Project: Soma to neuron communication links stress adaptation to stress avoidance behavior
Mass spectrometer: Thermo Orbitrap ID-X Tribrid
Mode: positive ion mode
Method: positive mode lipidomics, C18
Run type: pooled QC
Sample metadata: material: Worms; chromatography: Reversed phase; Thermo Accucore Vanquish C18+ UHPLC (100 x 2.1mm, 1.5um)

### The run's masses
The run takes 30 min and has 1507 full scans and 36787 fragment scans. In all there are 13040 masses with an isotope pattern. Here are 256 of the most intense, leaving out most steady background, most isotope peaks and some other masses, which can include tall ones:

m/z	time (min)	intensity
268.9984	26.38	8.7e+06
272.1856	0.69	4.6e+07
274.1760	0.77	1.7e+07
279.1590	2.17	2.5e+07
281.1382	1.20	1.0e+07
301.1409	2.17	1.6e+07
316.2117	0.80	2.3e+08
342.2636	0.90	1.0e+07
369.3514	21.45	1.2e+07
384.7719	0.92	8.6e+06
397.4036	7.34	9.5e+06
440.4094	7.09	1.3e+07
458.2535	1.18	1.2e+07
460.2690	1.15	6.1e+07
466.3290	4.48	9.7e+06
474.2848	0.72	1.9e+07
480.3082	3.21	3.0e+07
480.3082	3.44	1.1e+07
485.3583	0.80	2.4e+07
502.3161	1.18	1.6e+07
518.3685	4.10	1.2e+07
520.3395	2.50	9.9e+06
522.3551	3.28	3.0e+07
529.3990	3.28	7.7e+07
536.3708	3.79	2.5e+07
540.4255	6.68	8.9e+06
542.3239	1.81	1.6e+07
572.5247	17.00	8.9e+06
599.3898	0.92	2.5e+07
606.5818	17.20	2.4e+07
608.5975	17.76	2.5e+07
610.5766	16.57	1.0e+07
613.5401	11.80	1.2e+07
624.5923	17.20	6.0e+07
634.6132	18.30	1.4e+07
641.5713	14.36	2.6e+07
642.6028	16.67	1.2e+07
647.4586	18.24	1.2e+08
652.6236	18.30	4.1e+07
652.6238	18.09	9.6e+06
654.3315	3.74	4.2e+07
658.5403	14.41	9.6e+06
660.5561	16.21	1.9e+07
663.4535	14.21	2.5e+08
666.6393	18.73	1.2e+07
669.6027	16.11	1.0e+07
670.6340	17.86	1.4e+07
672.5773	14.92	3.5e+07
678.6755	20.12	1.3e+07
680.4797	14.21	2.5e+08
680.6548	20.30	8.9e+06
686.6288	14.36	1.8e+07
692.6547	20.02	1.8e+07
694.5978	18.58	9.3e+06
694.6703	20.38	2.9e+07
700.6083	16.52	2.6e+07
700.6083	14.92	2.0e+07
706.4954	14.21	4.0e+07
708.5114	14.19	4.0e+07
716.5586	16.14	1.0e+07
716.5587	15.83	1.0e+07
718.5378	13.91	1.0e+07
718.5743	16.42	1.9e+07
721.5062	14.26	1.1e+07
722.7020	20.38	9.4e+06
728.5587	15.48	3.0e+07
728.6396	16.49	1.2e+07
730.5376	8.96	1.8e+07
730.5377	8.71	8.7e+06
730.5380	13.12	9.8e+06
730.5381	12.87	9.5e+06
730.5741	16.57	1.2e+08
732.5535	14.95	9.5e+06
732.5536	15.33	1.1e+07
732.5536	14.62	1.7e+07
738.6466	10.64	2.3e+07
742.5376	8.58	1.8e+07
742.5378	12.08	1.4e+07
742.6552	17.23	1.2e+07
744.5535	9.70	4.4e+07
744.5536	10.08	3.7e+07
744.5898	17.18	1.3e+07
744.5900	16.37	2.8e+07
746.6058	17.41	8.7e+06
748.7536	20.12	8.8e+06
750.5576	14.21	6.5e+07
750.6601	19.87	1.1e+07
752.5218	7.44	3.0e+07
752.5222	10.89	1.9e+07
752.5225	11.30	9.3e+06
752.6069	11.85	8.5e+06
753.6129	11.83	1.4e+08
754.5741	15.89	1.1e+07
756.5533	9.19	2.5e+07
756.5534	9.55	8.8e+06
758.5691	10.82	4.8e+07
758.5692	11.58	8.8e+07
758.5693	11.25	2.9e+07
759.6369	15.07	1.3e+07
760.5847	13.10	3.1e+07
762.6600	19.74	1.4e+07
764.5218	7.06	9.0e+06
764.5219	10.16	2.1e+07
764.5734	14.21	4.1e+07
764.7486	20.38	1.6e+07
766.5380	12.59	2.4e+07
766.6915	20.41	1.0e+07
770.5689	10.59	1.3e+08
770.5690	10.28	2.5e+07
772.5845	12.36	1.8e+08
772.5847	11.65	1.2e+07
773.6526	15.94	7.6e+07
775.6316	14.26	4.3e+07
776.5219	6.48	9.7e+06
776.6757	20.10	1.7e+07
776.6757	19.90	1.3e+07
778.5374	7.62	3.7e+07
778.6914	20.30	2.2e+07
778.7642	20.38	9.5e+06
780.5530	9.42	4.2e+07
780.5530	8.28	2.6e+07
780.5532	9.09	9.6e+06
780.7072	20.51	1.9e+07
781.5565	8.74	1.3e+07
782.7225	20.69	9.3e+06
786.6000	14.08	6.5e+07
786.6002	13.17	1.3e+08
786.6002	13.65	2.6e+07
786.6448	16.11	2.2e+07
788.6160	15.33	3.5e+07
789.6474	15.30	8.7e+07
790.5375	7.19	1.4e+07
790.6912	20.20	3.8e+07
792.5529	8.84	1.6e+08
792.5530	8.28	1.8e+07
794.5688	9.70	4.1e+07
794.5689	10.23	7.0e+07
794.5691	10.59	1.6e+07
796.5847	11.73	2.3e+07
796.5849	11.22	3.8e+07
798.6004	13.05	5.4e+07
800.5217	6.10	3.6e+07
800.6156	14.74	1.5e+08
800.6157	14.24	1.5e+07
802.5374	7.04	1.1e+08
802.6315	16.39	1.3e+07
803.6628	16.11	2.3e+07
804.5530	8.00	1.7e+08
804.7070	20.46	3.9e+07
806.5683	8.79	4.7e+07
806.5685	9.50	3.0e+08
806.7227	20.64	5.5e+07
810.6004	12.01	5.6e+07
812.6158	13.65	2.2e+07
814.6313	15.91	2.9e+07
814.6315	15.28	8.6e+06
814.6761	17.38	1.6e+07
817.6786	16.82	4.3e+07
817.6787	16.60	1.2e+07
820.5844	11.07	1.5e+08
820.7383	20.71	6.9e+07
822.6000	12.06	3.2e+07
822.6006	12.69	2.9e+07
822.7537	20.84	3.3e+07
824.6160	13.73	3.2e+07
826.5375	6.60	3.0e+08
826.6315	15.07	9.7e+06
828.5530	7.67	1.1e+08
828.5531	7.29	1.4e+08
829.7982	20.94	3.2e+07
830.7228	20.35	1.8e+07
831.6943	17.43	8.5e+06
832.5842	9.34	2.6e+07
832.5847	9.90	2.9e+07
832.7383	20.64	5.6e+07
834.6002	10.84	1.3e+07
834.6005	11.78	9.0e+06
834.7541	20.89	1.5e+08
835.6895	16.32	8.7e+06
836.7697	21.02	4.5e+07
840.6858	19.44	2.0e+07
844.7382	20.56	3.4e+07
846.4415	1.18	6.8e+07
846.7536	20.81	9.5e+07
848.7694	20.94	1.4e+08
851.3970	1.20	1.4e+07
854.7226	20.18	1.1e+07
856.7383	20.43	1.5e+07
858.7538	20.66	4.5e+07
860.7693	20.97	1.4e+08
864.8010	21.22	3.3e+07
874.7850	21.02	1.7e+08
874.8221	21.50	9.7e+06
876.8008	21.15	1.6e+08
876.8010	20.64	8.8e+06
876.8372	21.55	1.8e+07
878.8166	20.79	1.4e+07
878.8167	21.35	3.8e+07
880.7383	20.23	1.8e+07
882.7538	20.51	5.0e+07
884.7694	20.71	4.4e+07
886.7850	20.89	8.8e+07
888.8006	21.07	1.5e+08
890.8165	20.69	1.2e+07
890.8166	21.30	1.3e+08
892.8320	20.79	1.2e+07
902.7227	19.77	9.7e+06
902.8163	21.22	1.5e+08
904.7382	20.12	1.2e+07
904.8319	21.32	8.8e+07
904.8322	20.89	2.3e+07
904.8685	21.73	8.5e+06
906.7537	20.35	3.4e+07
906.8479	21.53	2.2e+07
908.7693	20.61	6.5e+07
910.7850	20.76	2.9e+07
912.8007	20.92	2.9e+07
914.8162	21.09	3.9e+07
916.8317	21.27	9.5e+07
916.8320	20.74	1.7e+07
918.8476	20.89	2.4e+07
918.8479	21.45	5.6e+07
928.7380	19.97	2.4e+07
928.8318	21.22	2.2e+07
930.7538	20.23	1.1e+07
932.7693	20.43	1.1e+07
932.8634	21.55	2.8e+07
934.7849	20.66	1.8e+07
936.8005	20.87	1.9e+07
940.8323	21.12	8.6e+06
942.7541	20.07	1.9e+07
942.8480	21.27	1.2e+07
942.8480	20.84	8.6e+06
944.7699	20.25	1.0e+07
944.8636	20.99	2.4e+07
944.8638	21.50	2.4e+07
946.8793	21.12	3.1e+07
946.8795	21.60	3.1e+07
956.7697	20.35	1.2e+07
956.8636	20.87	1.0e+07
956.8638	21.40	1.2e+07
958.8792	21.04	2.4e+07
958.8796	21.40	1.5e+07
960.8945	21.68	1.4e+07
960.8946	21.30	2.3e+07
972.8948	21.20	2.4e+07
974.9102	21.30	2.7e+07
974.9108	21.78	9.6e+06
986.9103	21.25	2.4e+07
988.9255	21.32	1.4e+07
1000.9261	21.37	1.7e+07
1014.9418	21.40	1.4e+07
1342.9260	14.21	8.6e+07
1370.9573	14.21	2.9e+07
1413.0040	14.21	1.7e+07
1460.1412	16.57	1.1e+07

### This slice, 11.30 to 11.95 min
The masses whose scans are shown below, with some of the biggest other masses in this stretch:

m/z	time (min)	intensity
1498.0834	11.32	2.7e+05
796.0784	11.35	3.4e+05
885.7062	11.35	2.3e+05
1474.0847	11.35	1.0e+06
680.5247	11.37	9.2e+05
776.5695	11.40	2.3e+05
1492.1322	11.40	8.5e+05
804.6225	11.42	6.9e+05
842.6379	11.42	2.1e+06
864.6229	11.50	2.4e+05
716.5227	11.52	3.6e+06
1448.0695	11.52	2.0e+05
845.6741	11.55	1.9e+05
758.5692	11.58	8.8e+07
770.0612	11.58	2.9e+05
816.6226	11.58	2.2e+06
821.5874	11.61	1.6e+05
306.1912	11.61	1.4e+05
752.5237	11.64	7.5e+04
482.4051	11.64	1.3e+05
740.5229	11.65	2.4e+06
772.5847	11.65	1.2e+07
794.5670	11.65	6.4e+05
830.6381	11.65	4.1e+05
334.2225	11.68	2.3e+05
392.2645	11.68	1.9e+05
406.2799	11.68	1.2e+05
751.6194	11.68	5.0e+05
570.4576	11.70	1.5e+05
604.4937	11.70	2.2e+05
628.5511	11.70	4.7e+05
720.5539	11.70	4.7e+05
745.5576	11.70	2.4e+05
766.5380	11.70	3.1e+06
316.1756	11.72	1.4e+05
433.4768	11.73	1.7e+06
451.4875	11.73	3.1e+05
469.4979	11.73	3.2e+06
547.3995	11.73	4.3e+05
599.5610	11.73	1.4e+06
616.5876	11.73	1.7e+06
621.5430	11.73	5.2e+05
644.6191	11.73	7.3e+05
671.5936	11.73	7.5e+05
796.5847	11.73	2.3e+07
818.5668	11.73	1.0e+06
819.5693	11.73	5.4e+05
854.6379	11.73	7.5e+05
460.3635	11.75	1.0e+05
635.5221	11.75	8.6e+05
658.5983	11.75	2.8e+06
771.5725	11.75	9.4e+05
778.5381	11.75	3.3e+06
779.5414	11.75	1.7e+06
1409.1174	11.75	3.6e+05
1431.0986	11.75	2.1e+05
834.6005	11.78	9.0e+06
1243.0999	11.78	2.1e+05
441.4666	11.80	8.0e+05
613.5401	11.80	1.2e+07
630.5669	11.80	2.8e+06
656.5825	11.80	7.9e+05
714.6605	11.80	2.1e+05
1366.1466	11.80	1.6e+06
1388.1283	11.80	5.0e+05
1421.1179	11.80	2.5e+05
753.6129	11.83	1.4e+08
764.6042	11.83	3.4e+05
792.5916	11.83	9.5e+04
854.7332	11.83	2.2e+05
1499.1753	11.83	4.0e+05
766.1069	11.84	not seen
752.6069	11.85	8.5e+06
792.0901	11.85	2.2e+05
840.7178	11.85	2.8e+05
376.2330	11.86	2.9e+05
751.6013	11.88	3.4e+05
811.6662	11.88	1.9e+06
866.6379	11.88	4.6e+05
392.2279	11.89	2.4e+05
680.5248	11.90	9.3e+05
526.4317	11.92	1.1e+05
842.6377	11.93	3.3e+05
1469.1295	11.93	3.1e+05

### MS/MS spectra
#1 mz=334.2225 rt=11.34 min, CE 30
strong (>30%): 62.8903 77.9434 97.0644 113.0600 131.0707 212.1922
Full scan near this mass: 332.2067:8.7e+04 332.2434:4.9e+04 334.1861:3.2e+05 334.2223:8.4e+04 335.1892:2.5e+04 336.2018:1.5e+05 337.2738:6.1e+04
Tentative composition C16H32NO6+. This scan alone may not settle the call. Confidence 0.71. The spectrum may be mixed.
Peak formulas, by exact mass: 97.0644 C6H9O+; 113.0600 C6H9O2+; 131.0707 C6H11O3+

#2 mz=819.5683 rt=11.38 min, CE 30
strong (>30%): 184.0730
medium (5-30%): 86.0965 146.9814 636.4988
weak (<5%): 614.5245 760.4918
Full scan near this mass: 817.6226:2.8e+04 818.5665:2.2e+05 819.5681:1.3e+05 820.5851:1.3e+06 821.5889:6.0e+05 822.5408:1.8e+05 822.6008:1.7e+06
Tentative composition C45H82NNaO8P+. The selected precursor is its M+1 isotope peak. Confidence 0.59.

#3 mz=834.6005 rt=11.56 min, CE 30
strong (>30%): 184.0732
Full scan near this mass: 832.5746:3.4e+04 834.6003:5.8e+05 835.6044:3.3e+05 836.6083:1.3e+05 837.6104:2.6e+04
Ion C48H85NO8P+, likely [M+H]+ of C48H84NO8P; structure open. Confidence 0.99.
Peak formulas, by exact mass: 184.0732 C5H15NO4P+

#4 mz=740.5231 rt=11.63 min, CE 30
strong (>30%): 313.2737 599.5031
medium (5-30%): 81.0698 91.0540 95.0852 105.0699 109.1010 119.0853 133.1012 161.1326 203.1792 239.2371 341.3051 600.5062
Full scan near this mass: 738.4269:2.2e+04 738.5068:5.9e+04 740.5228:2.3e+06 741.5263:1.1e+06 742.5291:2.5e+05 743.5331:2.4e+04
Level 3: PE 36:4 | C41H74NO8P | [M+H]+.
Peak formulas, by exact mass: 81.0698 C6H9+; 91.0540 C7H7+; 95.0852 C7H11+; 105.0699 C8H9+; 109.1010 C8H13+; 119.0853 C9H11+; 133.1012 C10H13+; 161.1326 C12H17+; 203.1792 C15H23+; 239.2371 C16H31O+; 313.2737 C19H37O3+; 341.3051 C21H41O3+; 599.5031 C39H67O4+

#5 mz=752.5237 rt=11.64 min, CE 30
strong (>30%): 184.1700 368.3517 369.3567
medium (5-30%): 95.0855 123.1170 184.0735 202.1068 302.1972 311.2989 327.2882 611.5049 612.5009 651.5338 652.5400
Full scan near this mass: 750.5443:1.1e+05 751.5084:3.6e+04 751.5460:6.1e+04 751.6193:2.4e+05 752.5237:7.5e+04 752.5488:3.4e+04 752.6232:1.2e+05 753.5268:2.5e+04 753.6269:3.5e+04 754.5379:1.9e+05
Tentative composition C42H75NO8P+. Confidence 0.61. The spectrum may be mixed.
Peak formulas, by exact mass: 95.0855 C7H11+; 123.1170 C9H15+; 184.0735 C5H15NO4P+; 184.1700 C11H22NO+; 202.1068 C9H16NO4+; 327.2882 C20H39O3+; 368.3517 C23H46NO2+; 651.5338 C39H74NO4P+•; 652.5400 C39H75NO4P+ (C3O4 lost)

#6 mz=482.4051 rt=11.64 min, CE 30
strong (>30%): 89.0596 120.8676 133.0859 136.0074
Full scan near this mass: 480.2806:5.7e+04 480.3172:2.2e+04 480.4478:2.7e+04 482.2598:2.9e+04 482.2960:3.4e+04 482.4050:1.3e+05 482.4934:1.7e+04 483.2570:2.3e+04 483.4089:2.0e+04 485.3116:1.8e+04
Ion C25H56NO7+, likely [M+NH4]+ of C25H52O7; structure open. Confidence 0.92. Class: Organooxygen compounds. This scan alone may not settle the call.

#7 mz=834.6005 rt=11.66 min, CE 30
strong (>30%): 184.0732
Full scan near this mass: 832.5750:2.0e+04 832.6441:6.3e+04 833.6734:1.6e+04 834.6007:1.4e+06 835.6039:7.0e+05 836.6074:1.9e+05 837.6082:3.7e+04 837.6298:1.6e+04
Ion C48H85NO8P+, likely [M+H]+ of C48H84NO8P; structure open. Confidence 0.98.
Peak formulas, by exact mass: 184.0732 C5H15NO4P+

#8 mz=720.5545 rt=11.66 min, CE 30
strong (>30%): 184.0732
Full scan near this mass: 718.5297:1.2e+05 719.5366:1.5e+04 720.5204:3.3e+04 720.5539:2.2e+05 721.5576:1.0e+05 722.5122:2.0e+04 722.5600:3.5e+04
[M+H]+ of PC 31:0, C39H78NO8P. Confidence 0.91.
Peak formulas, by exact mass: 184.0732 C5H15NO4P+

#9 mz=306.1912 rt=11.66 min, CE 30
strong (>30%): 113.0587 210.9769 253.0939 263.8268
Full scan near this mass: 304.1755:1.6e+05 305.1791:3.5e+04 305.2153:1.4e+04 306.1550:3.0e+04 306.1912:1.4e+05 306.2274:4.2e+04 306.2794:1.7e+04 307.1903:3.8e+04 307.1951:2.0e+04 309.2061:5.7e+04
Tentative composition C14H28NO6+. This scan alone may not settle the call. Much of the strong signal is not assigned to this ion.

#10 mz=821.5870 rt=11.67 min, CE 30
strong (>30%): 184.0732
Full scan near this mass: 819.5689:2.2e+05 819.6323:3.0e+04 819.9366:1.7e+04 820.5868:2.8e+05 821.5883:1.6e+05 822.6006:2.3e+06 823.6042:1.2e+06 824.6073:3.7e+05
Tentative composition C47H83NO8P+.

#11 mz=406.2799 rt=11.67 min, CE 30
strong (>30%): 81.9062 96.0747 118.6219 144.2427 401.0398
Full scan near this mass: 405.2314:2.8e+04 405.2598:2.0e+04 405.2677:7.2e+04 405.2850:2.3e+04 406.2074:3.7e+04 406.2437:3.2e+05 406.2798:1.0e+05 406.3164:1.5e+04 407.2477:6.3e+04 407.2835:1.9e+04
Composition C20H40NO7+; not identified further. This scan alone may not settle the call. Much of the strong signal is not assigned to this ion. The spectrum may be mixed.

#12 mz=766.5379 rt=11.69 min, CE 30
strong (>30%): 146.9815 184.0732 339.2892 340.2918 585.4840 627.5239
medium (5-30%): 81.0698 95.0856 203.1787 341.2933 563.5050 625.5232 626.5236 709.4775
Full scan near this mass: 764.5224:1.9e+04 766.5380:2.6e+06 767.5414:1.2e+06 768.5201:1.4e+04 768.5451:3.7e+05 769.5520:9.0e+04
Tentative composition C43H77NO8P+. Confidence 0.89.
Peak formulas, by exact mass: 81.0698 C6H9+; 95.0856 C7H11+; 184.0732 C5H15NO4P+; 203.1787 C15H23+; 339.2892 C21H39O3+; 563.5050 C39H65NO+•; 709.4775 C40H70O8P+ (C3H7N lost)

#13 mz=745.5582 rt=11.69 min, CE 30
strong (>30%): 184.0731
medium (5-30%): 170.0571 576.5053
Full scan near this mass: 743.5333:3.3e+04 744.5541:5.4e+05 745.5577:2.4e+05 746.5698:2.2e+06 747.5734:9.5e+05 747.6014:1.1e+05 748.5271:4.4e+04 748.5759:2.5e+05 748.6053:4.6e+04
Tentatively CCCCCCC=CCCCCCCCC(=O)OCC(COP(=O)(O)OCCN(C)C)OC(=O)CCCCCCCCC=CCCCCCCC or a related isomer (C41H78NO8P, [M+H]+). The selected precursor is its M+1 isotope peak. Confidence 0.52.

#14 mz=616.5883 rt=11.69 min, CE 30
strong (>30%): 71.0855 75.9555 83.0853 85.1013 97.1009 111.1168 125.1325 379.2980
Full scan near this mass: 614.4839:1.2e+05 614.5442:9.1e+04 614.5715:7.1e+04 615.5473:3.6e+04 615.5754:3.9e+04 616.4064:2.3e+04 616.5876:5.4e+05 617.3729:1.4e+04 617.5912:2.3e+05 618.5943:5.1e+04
Tentative composition C37H78NO5+. This ion alone may not settle the call. Confidence 0.76.
Peak formulas, by exact mass: 71.0855 C5H11+; 83.0853 C6H11+; 85.1013 C6H13+; 97.1009 C7H13+; 111.1168 C8H15+; 125.1325 C9H17+

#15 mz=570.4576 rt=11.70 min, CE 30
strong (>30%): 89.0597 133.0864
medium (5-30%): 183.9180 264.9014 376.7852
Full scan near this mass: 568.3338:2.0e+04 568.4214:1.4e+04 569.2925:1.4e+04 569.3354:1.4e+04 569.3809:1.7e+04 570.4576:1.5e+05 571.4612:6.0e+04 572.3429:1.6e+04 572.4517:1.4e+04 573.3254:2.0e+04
Ion C29H64NO9+, likely [M+NH4]+ of C29H60O9; structure open. This scan alone may not settle the call. Confidence 0.86.
Chance of each structure for C29H60O9 [M+NH4]+: 0.29 CCCCCCCCCCCCCOCCOCCOCCOCCOCCOCCOCCOCCO; 0.04 CC(C)CCCCCCCCCCOCCOCCOCCOCCOCCOCCOCCOCCO; 0.03 CCCCCCCCCCCCOCC(C)OCCOCCOCCOCCOCCOCCOCCO; 0.64 something else
Peak formulas, by exact mass: 89.0597 C4H9O2+; 133.0864 C6H13O3+

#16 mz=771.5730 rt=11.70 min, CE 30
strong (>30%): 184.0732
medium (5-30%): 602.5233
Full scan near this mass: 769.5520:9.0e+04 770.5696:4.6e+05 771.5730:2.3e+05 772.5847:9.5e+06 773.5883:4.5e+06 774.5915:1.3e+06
Tentatively PE-NMe2(18:2(9Z,12Z)/18:1(9Z)), CCCCCC=CCC=CCCCCCCCC(=O)OCC(COP(=O)(O)OCCN(C)C)OC(=O)CCCCCCCC=CCCCCCCCC or a related isomer (C43H80NO8P, [M+H]+). The selected precursor is its M+1 isotope peak. Confidence 0.52.

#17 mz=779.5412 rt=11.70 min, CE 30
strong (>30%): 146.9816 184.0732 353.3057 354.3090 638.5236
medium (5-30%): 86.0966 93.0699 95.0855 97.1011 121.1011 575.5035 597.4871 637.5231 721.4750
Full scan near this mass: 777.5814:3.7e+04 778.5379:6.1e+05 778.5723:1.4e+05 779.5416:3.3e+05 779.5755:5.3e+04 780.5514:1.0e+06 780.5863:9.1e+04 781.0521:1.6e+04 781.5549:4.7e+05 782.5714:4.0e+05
Composition C44H77NO8P+; not identified further. The selected precursor is its M+1 isotope peak.

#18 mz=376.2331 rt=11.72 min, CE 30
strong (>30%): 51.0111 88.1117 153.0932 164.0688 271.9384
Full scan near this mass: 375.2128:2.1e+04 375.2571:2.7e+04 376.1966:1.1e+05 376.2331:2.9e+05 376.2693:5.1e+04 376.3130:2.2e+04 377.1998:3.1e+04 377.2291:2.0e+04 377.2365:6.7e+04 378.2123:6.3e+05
Tentative composition C18H34NO7+. This scan alone may not settle the call. Confidence 0.88.
Peak formulas, by exact mass: 51.0111 C3HN+•; 88.1117 C5H14N+

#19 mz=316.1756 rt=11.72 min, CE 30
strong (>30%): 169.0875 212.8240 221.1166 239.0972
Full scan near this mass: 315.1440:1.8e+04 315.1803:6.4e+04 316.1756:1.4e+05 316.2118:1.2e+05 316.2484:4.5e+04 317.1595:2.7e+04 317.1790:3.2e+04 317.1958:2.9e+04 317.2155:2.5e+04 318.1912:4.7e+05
Tentative composition C15H26NO6+. This ion alone may not settle the call. Confidence 0.72. The spectrum may be mixed.
Peak formulas, by exact mass: 169.0875 C12H11N+•; 221.1166 C13H17O3+

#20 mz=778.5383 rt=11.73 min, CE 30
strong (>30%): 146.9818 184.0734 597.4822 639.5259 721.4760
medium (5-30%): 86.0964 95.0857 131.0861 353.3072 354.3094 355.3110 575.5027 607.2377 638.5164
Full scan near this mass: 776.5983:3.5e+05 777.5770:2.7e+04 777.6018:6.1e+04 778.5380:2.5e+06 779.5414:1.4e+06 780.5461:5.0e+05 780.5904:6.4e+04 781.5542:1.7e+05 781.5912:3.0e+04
Tentative composition C44H77NO8P+. Confidence 0.87. Class: Glycerophospholipids.
Peak formulas, by exact mass: 86.0964 C5H12N+; 95.0857 C7H11+; 131.0861 C10H11+; 184.0734 C5H15NO4P+; 353.3072 C25H39N+•; 575.5027 C37H67O4+

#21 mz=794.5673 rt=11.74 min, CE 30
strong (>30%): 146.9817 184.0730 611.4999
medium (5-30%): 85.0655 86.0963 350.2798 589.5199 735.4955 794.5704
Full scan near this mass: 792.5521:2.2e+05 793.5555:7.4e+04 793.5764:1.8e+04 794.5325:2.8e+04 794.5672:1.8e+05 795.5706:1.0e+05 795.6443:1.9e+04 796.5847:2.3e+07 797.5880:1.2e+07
Tentative composition C43H82NNaO8P+. Confidence 0.67.
Peak formulas, by exact mass: 85.0655 C5H9O+; 86.0963 C5H12N+; 146.9817 C2H5NaO4P+; 794.5704 C43H82NNaO8P+ (precursor)

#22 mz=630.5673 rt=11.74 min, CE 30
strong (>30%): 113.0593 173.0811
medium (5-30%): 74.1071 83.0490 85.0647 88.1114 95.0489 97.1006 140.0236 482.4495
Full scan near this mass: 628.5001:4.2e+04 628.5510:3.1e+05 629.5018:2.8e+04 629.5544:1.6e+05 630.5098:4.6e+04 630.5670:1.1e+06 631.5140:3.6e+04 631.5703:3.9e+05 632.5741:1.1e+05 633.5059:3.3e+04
Ion C37H76NO6+, likely [M+NH4]+ of C37H72O6; structure open. Confidence 0.80.
Chance of each structure for C37H72O6 [M+NH4]+: 0.12 CC(=O)OC1CC(O)C(OC(C)CCCCCCCCCCCCCCCCCCCCCCCCCC(C)O)OC1C (in silico); 0.88 something else
Peak formulas, by exact mass: 83.0490 C5H7O+; 85.0647 C5H9O+; 95.0489 C6H7O+; 97.1006 C7H13+; 113.0593 C6H9O2+; 173.0811 C8H13O4+

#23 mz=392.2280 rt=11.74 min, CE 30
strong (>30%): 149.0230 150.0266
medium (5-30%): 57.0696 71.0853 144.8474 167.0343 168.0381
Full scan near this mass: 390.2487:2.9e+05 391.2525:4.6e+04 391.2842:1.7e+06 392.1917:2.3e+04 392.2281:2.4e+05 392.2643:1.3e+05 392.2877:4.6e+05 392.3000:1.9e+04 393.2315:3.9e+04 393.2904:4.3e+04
Tentative composition C18H34NO8+. This spectrum alone may not be enough to confirm it. Confidence 0.72. The spectrum may be mixed.
Peak formulas, by exact mass: 57.0696 C4H9+; 71.0853 C5H11+; 149.0230 C8H5O3+; 167.0343 C8H7O4+

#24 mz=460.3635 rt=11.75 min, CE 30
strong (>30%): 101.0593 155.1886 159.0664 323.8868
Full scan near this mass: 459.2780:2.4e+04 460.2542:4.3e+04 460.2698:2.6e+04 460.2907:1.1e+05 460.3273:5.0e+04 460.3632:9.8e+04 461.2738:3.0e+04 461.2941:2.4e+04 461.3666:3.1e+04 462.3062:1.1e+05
Composition C25H50NO6+; not identified further. This scan alone may not settle the call. The spectrum may be mixed.

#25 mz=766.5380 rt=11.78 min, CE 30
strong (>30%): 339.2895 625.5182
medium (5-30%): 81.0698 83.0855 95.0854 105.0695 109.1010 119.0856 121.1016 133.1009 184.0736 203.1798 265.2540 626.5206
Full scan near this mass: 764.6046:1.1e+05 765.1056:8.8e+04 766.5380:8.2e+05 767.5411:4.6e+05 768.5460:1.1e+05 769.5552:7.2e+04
Composition C43H77NO8P+; not identified further. Confidence 1.00.
Peak formulas, by exact mass: 81.0698 C6H9+; 83.0855 C6H11+; 95.0854 C7H11+; 105.0695 C8H9+; 109.1010 C8H13+; 119.0856 C9H11+; 121.1016 C9H13+; 133.1009 C10H13+; 184.0736 C5H15NO4P+; 203.1798 C15H23+; 339.2895 C21H39O3+; 625.5182 C41H69O4+

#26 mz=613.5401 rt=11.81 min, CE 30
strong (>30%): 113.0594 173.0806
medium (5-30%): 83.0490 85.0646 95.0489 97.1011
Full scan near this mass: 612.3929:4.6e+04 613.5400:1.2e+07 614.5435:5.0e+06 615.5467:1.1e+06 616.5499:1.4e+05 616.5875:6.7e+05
Elutes with scan 22, and together they fit one molecule, C37H72O6, as [M+NH4]+ there and [M+H]+ here. So this ion is probably C37H73O6+.
Chance of each structure for C37H72O6 [M+H]+: 0.10 CC(=O)OC1CC(O)C(OC(C)CCCCCCCCCCCCCCCCCCCCCCCCCC(C)O)OC1C (in silico); 0.90 something else
Peak formulas, by exact mass: 83.0490 C5H7O+; 85.0646 C5H9O+; 95.0489 C6H7O+; 97.1011 C7H13+; 113.0594 C6H9O2+; 173.0806 C8H13O4+

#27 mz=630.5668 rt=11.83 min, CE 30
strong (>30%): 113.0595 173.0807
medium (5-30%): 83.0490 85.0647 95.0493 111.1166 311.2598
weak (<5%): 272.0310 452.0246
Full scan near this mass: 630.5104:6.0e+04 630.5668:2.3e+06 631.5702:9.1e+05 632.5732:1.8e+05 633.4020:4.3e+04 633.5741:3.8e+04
Ion C37H76NO6+, likely [M+NH4]+ of C37H72O6; structure open. Confidence 0.80.
Chance of each structure for C37H72O6 [M+NH4]+: 0.12 CC(=O)OC1CC(O)C(OC(C)CCCCCCCCCCCCCCCCCCCCCCCCCC(C)O)OC1C (in silico); 0.88 something else
Peak formulas, by exact mass: 83.0490 C5H7O+; 85.0647 C5H9O+; 95.0493 C6H7O+; 111.1166 C8H15+; 113.0595 C6H9O2+; 173.0807 C8H13O4+

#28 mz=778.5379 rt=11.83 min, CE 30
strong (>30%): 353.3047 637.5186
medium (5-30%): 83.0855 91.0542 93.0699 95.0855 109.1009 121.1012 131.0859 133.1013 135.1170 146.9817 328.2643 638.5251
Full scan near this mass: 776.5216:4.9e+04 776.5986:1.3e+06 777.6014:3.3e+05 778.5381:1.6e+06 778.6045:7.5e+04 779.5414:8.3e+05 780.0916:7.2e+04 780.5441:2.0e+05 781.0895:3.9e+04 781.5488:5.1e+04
Composition C44H77NO8P+; not identified further. Confidence 1.00.
Peak formulas, by exact mass: 83.0855 C6H11+; 91.0542 C7H7+; 93.0699 C7H9+; 95.0855 C7H11+; 109.1009 C8H13+; 121.1012 C9H13+; 131.0859 C10H11+; 133.1013 C10H13+; 135.1170 C10H15+; 353.3047 C22H41O3+; 637.5186 C42H69O4+; 638.5251 C38H73NO4P+

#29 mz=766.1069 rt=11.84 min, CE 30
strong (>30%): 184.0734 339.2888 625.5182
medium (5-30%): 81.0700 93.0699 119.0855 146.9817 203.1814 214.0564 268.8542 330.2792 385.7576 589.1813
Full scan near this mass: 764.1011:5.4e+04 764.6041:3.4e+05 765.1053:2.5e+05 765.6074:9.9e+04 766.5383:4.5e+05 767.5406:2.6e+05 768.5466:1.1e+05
Low-mass fragments fit 119.0855 C9H11+, 93.0699 C7H9+, 81.0700 C6H9+.

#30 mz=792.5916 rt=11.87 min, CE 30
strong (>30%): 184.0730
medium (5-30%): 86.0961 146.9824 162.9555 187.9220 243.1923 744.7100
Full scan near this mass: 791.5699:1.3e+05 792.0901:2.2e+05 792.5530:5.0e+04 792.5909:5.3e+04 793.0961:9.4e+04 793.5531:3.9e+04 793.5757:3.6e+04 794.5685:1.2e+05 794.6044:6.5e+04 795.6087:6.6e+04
Ion C46H83NO7P+, likely [M+H]+ of C46H82NO7P; structure open. Confidence 0.83. Class: Glycerophospholipids. This scan alone may not settle the call. The spectrum may be mixed.
Peak formulas, by exact mass: 86.0961 C5H12N+; 184.0730 C5H15NO4P+

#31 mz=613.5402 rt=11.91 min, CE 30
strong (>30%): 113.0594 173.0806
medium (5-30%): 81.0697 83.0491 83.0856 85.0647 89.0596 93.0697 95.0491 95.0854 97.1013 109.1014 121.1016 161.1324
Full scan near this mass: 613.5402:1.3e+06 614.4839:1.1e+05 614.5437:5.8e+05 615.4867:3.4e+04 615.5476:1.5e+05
Appears at about the same time as scan 22, and the two masses fit one molecule, C37H72O6, as [M+NH4]+ there and [M+H]+ here. So this ion is probably C37H73O6+.
Chance of each structure for C37H72O6 [M+H]+: 0.47 CC(CCCCCCCCCCCCCCCCCCCCCCCCCCCCC(=O)O)OC1OC(C)C(O)CC1O; 0.53 something else
Peak formulas, by exact mass: 81.0697 C6H9+; 83.0491 C5H7O+; 83.0856 C6H11+; 85.0647 C5H9O+; 93.0697 C7H9+; 95.0491 C6H7O+; 95.0854 C7H11+; 97.1013 C7H13+; 109.1014 C8H13+; 113.0594 C6H9O2+; 121.1016 C9H13+; 161.1324 C12H17+; 173.0806 C8H13O4+

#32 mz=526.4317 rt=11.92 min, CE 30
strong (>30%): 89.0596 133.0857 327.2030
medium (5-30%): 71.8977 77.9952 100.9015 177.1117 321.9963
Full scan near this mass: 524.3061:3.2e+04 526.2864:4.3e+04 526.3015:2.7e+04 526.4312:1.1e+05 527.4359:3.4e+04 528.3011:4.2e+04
Ion C27H60NO8+, likely [M+NH4]+ of C27H56O8; structure open. Confidence 0.95.
Chance of each structure for C27H56O8 [M+NH4]+: 0.19 CCCCCCCCCCCCCOCCOCCOCCOCCOCCOCCOCCO; 0.10 CCCCCCCCCCCC(C)OCCOCCOCCOCCOCCOCCOCCO (in silico); 0.71 something else

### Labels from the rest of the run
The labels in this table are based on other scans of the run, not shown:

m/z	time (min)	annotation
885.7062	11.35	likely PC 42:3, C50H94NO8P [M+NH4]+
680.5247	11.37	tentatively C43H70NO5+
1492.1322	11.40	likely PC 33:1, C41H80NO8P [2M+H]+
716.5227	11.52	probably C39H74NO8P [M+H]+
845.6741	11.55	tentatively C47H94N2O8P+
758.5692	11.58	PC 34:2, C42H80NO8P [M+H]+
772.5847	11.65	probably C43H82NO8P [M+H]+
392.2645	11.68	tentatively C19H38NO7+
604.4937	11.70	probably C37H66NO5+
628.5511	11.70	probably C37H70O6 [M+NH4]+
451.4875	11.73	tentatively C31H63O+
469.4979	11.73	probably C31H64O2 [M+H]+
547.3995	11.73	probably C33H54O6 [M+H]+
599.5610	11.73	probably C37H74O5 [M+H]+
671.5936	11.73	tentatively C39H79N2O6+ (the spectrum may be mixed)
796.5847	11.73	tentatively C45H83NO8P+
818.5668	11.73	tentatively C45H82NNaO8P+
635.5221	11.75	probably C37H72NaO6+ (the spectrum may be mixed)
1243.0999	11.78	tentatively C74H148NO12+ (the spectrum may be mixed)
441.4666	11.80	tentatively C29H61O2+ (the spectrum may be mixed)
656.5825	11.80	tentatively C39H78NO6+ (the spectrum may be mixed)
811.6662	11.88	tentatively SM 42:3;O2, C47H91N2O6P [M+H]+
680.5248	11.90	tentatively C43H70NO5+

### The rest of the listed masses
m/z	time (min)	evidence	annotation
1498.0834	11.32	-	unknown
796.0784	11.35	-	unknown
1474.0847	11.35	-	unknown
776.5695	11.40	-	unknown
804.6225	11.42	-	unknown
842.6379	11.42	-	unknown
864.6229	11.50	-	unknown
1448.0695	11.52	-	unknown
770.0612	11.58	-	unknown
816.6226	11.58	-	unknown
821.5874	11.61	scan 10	perhaps an isotope peak of C47H83NO8P+
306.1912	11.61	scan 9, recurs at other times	tentatively C14H28NO6+ (the spectrum may be mixed) (perhaps background, or a peak's tail)
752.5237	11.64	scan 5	tentatively C42H75NO8P+ (the spectrum may be mixed)
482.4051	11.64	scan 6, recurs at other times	probably C25H52O7 [M+NH4]+ (perhaps background, or a peak's tail)
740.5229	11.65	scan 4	PE 36:4, C41H74NO8P [M+H]+
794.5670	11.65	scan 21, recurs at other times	tentatively C43H82NNaO8P+ (perhaps background, or a peak's tail)
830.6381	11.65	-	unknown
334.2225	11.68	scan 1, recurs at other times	tentatively C16H32NO6+ (the spectrum may be mixed) (perhaps background, or a peak's tail)
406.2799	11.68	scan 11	probably C20H40NO7+ (the spectrum may be mixed)
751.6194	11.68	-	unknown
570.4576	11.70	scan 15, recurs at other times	probably C29H60O9 [M+NH4]+ (perhaps background, or a peak's tail)
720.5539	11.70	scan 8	PC 31:0, C39H78NO8P [M+H]+
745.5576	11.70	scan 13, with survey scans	probably an isotope peak of 744.5541
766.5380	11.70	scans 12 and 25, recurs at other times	tentatively C43H77NO8P+ (perhaps background, or a peak's tail)
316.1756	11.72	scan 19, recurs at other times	tentatively C15H26NO6+ (the spectrum may be mixed) (perhaps background, or a peak's tail)
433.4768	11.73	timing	probably [M+H-2H2O]+ of the molecule that gives 469.4979 (C31H64O2)
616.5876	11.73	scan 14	tentatively C37H78NO5+
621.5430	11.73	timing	probably [M+Na]+ of the molecule that gives 599.5610 (C37H74O5)
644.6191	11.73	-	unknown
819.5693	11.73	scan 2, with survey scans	probably an isotope peak of 818.5668
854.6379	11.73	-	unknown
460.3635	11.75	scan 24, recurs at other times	probably C25H50NO6+ (the spectrum may be mixed) (perhaps background, or a peak's tail)
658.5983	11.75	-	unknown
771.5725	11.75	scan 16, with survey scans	probably an isotope peak of 770.5693
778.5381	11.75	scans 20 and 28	tentatively C44H77NO8P+
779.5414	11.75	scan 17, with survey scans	probably an isotope peak of 778.5381
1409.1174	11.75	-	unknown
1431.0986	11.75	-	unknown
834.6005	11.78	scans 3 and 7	probably C48H84NO8P [M+H]+
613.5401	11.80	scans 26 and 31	probably C37H72O6 [M+H]+
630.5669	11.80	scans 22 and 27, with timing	probably [M+NH4]+ of the molecule that gives 613.5401 (C37H72O6)
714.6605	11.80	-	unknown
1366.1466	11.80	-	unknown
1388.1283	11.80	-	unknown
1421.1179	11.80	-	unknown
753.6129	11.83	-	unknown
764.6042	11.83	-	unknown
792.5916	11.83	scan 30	probably C46H82NO7P [M+H]+ (the spectrum may be mixed)
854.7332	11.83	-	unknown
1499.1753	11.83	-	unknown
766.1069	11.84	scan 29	unknown
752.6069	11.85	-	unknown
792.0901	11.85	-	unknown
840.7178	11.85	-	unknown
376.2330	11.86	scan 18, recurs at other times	tentatively C18H34NO7+ (perhaps background, or a peak's tail)
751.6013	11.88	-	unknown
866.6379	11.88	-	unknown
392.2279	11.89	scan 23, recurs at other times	tentatively C18H34NO8+ (the spectrum may be mixed) (perhaps background, or a peak's tail)
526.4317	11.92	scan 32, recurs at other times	probably C27H56O8 [M+NH4]+ (perhaps background, or a peak's tail)
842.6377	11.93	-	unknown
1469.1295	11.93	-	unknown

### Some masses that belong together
- At 11.73 min, 2 masses probably come from one molecule, C31H64O2: 469.4979 [M+H]+ and 433.4768 [M+H-2H2O]+.
- At 11.73 min, 2 masses probably come from one molecule, C37H74O5: 599.5610 [M+H]+ and 621.5430 [M+Na]+.
- At 11.80 min, 2 masses probably come from one molecule, C37H72O6: 613.5401 [M+H]+ and 630.5669 [M+NH4]+.